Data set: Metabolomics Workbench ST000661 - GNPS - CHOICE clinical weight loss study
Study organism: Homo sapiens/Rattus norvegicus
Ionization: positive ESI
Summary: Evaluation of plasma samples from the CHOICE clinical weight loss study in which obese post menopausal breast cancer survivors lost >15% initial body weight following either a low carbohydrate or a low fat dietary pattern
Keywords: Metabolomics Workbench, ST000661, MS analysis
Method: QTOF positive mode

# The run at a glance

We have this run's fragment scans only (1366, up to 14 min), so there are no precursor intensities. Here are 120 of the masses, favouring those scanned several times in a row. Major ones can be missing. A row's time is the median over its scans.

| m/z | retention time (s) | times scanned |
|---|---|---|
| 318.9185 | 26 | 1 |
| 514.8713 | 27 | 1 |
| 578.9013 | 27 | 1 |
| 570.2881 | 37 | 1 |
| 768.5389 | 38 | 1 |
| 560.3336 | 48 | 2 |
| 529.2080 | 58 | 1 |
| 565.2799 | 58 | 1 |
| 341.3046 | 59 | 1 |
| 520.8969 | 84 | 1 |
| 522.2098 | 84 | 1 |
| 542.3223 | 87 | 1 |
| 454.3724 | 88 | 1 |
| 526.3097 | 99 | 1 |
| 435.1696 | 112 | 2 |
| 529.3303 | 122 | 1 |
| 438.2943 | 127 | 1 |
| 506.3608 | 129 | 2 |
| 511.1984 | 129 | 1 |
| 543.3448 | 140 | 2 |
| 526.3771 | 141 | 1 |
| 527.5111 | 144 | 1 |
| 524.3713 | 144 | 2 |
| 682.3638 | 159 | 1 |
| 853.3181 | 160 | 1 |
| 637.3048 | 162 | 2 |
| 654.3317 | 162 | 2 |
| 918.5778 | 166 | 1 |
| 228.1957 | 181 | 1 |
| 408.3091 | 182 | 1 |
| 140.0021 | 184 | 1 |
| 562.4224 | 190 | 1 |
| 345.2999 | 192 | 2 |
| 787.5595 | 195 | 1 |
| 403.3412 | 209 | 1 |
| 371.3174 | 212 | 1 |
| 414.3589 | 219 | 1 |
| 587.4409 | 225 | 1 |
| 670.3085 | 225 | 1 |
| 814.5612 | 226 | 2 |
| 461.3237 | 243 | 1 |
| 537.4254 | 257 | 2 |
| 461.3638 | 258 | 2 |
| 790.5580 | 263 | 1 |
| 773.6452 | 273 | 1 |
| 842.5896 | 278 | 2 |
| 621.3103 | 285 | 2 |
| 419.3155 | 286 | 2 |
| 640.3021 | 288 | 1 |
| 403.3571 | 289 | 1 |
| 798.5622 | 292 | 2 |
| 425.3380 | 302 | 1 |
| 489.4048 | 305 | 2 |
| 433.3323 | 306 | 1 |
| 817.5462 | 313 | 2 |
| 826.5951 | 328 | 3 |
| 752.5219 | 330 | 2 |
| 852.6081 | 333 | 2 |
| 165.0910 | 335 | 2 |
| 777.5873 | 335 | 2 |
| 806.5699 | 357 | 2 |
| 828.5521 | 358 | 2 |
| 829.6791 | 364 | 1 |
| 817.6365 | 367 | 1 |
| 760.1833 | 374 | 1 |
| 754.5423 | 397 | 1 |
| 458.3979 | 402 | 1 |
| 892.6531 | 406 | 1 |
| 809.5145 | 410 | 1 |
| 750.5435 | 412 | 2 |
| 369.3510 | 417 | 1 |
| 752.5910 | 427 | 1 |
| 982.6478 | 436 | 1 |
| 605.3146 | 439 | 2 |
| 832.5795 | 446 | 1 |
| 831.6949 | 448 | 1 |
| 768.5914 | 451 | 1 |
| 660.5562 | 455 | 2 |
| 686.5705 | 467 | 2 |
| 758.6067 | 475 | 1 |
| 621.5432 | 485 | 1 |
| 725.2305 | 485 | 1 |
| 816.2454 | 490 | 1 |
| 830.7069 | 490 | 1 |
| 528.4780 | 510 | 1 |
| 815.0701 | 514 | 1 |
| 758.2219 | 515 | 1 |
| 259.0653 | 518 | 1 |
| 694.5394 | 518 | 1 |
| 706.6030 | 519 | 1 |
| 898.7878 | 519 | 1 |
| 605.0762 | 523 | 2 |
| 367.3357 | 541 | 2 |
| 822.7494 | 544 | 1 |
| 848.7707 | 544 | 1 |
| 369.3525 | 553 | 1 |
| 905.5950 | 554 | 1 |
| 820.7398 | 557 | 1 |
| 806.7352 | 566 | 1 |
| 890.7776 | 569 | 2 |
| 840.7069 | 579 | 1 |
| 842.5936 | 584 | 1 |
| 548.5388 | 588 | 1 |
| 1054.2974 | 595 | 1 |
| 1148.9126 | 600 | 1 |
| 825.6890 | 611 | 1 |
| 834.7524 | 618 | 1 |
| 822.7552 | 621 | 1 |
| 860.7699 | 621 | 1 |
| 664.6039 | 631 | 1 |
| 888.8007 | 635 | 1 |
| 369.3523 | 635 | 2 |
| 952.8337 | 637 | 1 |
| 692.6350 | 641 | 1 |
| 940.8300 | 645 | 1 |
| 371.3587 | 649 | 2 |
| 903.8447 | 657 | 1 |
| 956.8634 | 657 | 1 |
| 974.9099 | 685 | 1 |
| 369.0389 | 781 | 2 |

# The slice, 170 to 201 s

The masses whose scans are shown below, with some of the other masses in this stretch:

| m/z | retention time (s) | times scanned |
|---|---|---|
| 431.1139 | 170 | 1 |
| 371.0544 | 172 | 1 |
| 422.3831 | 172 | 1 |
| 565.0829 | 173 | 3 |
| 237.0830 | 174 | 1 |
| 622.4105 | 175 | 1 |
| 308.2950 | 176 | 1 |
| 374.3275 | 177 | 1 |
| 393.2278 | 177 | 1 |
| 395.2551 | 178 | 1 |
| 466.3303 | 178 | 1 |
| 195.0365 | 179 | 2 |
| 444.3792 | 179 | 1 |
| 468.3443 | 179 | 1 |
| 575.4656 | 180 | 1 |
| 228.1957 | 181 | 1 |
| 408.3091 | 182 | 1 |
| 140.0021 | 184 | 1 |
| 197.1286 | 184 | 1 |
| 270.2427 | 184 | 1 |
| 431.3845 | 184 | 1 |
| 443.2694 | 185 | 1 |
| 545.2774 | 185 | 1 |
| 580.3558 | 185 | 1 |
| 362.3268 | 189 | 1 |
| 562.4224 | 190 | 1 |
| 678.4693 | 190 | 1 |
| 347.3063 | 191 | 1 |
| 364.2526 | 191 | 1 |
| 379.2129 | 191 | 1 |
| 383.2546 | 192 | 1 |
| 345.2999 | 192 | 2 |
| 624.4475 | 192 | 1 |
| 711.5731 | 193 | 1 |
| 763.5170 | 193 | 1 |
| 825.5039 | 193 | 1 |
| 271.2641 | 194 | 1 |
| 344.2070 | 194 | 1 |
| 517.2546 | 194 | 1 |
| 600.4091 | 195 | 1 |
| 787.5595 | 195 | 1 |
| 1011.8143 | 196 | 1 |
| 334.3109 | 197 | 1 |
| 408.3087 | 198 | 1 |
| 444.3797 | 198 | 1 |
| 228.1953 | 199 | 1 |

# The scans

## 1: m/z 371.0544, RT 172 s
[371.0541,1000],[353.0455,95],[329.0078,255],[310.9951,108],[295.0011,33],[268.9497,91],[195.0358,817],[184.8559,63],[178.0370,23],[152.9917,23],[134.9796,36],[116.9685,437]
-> Reads as metal adduct ion. Estimated probability 0.78.

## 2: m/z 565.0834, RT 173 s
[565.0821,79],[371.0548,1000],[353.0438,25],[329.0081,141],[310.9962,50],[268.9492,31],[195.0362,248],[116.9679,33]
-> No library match. Ranked ion formulas (unconfirmed): C27H22N2O8PS+, score 0.13.

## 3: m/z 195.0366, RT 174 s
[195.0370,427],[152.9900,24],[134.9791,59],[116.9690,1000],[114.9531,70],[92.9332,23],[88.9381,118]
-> Reads as inorganic or metal-containing ion. Estimated probability 0.80.

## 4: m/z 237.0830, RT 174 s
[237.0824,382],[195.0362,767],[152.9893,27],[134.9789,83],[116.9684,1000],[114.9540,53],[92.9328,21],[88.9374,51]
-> Reads as inorganic or metal-containing ion. Estimated probability 0.93.

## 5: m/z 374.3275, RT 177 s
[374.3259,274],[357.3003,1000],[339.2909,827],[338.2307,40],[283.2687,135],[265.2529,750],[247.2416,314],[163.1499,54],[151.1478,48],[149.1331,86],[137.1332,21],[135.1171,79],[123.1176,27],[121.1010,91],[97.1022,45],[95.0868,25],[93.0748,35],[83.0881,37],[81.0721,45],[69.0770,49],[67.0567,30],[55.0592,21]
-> Probably MG 18:1, C21H40O4, as [M+NH4]+. Estimated probability 0.90.
Annotated peaks: 374.3259 C21H44NO4+ precursor | 357.3003 C21H41O4+ (loss of NH3) | 339.2909 C21H39O3+ (loss of H2O + NH3) | 265.2529 C18H33O+ | 247.2416 C18H31+ | 151.1478 C11H19+ | 149.1331 C11H17+ | 135.1171 C10H15+ | 121.1010 C9H13+ | 97.1022 C7H13+

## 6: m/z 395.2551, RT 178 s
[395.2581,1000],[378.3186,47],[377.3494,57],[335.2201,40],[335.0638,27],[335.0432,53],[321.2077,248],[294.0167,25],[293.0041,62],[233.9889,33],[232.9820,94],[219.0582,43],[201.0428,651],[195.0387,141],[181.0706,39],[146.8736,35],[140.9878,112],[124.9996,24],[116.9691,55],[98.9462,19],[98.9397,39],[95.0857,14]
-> Comes out with scan 5, and the two masses fit one molecule, C21H40O4, as [M+NH4]+ there and [M+K]+ here. That would make the ion C21H40KO4+.

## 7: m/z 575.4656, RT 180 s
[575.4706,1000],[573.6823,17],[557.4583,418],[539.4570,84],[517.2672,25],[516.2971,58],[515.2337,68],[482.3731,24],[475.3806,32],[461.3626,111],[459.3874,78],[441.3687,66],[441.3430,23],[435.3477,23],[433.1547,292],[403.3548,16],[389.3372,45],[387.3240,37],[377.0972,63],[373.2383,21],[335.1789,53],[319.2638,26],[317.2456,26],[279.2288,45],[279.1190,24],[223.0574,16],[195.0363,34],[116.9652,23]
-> Best ion formula, uncertain: C36H63O5+.

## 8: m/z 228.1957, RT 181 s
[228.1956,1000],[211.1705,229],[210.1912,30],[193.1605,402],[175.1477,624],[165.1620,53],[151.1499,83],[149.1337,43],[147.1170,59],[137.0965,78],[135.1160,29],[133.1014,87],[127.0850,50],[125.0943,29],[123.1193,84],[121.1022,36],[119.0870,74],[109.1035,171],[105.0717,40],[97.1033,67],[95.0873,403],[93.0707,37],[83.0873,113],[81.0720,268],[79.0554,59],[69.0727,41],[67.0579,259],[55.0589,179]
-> The ion is C13H26NO2+. This scan alone may not settle the call.

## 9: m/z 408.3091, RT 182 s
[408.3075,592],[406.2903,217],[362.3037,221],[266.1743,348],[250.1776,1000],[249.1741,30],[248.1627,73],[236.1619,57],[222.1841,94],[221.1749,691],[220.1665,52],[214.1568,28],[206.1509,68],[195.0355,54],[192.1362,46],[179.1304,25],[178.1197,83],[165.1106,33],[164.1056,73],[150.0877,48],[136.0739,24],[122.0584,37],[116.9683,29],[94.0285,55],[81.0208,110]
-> Best ion formula, uncertain: C22H43NNaO4+. This scan alone may not settle the call. Estimated probability 0.70.
Annotated peaks: 408.3075 C22H43NNaO4+ precursor | 362.3037 C21H41NNaO2+ (loss of CH2O2) | 266.1743 C13H25NNaO3+ (loss of C9H18O) | 250.1776 C13H25NNaO2+ (loss of C9H18O2) | 248.1627 C13H23NNaO2+ (loss of C9H20O2) | 236.1619 C12H23NNaO2+ (loss of C10H20O2) | 222.1841 C12H25NNaO+ (loss of C10H18O3) | 221.1749 C11H25O4+ (loss of C11H18NNa) | 220.1665 C12H23NNaO+ (loss of C10H20O3) | 206.1509 C11H21NNaO+ | 192.1362 C10H19NNaO+ | 178.1197 C9H17NNaO+ | 164.1056 C8H15NNaO+ | 94.0285 C5H4NO+ | 81.0208 C4H3NO+•

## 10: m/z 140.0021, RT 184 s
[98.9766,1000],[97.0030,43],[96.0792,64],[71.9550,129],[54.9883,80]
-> Reads as inorganic or metal-containing ion. Estimated probability 0.80.

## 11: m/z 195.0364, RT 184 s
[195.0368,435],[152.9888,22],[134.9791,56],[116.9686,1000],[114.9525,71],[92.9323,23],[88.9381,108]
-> Reads as inorganic or metal-containing ion. Estimated probability 0.80.

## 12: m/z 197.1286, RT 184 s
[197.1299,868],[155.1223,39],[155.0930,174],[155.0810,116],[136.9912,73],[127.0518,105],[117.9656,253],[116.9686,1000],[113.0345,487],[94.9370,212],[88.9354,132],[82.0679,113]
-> Best ion formula, uncertain: C10H17N2O2+. The call may need more than this one scan.

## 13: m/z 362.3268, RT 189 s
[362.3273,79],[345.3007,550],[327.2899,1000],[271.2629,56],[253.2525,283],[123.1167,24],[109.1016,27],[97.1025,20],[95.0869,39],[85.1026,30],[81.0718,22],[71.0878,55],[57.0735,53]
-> Probably MG 17:0, C20H40O4, as [M+NH4]+. Estimated probability 0.83.
Annotated peaks: 362.3273 C20H44NO4+ precursor | 345.3007 C20H41O4+ (loss of NH3) | 327.2899 C20H39O3+ (loss of H2O + NH3) | 271.2629 C17H35O2+ (loss of C3H9NO2) | 253.2525 C17H33O+

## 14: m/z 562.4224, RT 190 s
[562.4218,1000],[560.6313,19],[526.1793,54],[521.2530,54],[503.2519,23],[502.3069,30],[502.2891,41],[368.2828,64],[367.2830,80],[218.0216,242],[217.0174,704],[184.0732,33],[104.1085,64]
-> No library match. Ranked ion formulas (unconfirmed): C30H61NO6P+, score 0.45.

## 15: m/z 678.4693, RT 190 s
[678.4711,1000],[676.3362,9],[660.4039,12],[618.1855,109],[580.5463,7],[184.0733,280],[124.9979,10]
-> Ion C35H69NO9P+, likely [M+H]+ of C35H68NO9P; structure open. Estimated probability 0.73.
Annotated peaks: 678.4711 C35H69NO9P+ precursor | 184.0733 C5H15NO4P+

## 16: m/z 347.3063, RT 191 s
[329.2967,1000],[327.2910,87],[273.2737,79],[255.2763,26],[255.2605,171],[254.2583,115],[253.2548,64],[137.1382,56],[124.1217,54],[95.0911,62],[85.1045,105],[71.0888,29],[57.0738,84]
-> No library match. Ranked ion formulas (unconfirmed): C22H39N2O+, score 0.89. The first would be C22H38N2O as [M+H]+. Assuming C22H39N2O+: peaks explained: 329.2967 C22H37N2+, 253.2548 C17H33O+. Losses from the precursor: H2O to 329.2967.

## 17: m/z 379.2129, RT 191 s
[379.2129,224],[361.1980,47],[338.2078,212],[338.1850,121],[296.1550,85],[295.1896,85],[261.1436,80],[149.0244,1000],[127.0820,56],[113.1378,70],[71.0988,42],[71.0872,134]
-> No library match. Ranked ion formulas (unconfirmed): C21H31O6+, score 0.14.

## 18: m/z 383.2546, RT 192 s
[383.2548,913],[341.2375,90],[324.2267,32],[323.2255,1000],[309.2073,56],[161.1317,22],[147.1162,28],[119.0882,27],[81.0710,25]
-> Comes out with scan 13, and the two masses fit one molecule, C20H40O4, as [M+NH4]+ there and [M+K]+ here. So this ion is probably C20H40KO4+.

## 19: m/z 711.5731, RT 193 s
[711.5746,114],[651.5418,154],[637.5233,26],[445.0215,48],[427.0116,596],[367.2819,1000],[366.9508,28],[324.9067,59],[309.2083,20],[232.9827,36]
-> Appears at about the same time as scan 13, and together they fit one molecule, C20H40O4, as [M+NH4]+ there and [2M+Na]+ here. The ion is then C40H80NaO8+.
Annotated peaks: 711.5746 C40H80NaO8+ precursor | 367.2819 C20H40NaO4+

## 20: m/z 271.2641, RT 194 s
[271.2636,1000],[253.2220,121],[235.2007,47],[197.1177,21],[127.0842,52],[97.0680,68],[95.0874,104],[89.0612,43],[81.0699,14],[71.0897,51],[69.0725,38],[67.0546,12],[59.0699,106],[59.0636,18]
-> The ion is C17H35O2+. This scan alone may not settle the call.

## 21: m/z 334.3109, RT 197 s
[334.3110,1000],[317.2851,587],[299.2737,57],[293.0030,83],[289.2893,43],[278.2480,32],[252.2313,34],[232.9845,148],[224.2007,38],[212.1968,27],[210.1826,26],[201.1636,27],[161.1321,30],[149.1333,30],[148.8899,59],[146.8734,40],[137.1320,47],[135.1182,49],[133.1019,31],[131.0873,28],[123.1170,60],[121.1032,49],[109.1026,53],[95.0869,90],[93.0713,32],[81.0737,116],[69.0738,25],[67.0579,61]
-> The ion is C22H40NO+. This scan alone may not settle the call. Estimated probability 0.92.
Annotated peaks: 334.3110 C22H40NO+ precursor | 317.2851 C22H37O+ (loss of NH3) | 299.2737 C22H35+ (loss of H2O + NH3) | 289.2893 C21H37+ (loss of CH3NO) | 278.2480 C18H32NO+ (loss of C4H8) | 252.2313 C16H30NO+ (loss of C6H10) | 224.2007 C14H26NO+ (loss of C8H14) | 161.1321 C12H17+ (loss of C10H23NO) | 149.1333 C11H17+ (loss of C11H23NO) | 137.1320 C10H17+ (loss of C12H23NO) | 133.1019 C10H13+ | 123.1170 C9H15+

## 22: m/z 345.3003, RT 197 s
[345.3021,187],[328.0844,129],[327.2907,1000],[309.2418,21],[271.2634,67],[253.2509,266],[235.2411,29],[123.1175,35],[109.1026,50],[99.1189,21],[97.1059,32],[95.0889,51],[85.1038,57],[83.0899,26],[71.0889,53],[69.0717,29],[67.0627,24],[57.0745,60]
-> Appears at about the same time as scan 13, and together they fit one molecule, C20H40O4, as [M+NH4]+ there and [M+H]+ here. Tentatively the lipid MG 17:0 (C20H40O4, [M+H]+). This scan alone may not settle the call. Estimated probability 0.60.
Annotated peaks: 345.3021 C20H41O4+ precursor | 327.2907 C20H39O3+ (loss of H2O) | 271.2634 C17H35O2+ (loss of C3H6O2)

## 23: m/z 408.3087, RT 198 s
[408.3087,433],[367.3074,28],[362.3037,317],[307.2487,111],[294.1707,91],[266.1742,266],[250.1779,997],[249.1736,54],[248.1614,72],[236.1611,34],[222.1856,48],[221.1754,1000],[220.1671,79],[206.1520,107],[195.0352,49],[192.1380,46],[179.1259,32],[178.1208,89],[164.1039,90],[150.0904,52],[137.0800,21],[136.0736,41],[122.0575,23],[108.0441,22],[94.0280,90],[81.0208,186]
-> Best ion formula, uncertain: C24H42NO4+. This scan alone may not settle the call. Estimated probability 0.65.
Annotated peaks: 408.3087 C24H42NO4+ precursor | 294.1707 C16H24NO4+ (loss of C8H18) | 266.1742 C15H24NO3+ (loss of C9H18O) | 222.1856 C14H24NO+ (loss of C10H18O3) | 221.1754 C11H25O4+ (loss of C13H17N) | 192.1380 C12H18NO+ | 94.0280 C5H4NO+ | 81.0208 C4H3NO+•

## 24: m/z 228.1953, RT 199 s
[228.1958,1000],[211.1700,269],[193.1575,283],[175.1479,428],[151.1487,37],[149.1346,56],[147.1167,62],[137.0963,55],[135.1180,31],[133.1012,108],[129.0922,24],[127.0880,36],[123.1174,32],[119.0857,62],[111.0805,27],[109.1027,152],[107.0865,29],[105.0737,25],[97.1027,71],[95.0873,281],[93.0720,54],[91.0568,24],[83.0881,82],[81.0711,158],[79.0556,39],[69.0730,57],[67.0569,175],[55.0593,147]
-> The ion is C13H26NO2+. This scan alone may not settle the call.

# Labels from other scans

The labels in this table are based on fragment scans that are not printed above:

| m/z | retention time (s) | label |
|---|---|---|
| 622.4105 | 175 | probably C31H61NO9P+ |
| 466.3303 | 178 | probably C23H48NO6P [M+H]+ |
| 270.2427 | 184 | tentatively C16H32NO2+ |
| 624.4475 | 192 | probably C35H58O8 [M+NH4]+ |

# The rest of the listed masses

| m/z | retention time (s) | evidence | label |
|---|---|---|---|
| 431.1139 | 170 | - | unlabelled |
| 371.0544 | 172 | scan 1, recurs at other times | probably a metal adduct ion (perhaps background, or a peak's tail) |
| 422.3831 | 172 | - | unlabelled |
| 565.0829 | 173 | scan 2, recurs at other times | unlabelled (perhaps background, or a peak's tail) |
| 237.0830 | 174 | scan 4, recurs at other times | probably an inorganic or metal-containing ion (perhaps background, or a peak's tail) |
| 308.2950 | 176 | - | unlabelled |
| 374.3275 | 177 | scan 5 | likely MG 18:1, C21H40O4 [M+NH4]+ |
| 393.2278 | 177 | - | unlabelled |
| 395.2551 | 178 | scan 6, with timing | probably [M+K]+ of the molecule that gives 374.3275 (likely MG 18:1) |
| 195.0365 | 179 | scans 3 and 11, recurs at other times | probably an inorganic or metal-containing ion (perhaps background, or a peak's tail) |
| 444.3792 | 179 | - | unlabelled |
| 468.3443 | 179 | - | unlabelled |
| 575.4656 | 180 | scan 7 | tentatively C36H63O5+ |
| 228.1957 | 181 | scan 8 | probably C13H26NO2+ |
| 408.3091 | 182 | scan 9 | tentatively C22H43NNaO4+ |
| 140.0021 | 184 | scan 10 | probably an inorganic or metal-containing ion |
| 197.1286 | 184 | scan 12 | tentatively C10H17N2O2+ |
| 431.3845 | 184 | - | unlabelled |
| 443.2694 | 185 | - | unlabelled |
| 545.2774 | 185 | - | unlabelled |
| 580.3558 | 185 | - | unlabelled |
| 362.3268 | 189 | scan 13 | likely MG 17:0, C20H40O4 [M+NH4]+ |
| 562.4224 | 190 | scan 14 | unlabelled |
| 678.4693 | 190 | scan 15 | probably C35H68NO9P [M+H]+ |
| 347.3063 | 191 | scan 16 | unlabelled |
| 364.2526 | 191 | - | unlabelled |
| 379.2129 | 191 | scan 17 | unlabelled |
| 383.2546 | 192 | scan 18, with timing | probably [M+K]+ of the molecule that gives 362.3268 (likely MG 17:0) |
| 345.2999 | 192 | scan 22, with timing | probably [M+H]+ of the molecule that gives 362.3268 (likely MG 17:0) |
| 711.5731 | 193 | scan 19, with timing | probably [2M+Na]+ of the molecule that gives 362.3268 (likely MG 17:0) |
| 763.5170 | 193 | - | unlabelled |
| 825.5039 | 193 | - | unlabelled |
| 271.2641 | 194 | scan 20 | probably C17H35O2+ |
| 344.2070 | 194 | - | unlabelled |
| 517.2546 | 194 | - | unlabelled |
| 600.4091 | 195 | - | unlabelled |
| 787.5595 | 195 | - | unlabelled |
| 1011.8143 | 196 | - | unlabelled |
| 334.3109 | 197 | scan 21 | probably C22H40NO+ |
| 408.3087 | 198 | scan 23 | tentatively C24H42NO4+ |
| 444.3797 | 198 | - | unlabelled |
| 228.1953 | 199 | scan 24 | probably C13H26NO2+ |

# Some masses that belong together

- At 177 s, 2 masses probably come from one molecule, likely MG 18:1 (C21H40O4): 374.3275 [M+NH4]+ and 395.2551 [M+K]+.
- At 189 s, 4 masses probably come from one molecule, likely MG 17:0 (C20H40O4): 362.3268 [M+NH4]+, 345.2999 [M+H]+, 383.2546 [M+K]+ and 711.5731 [2M+Na]+.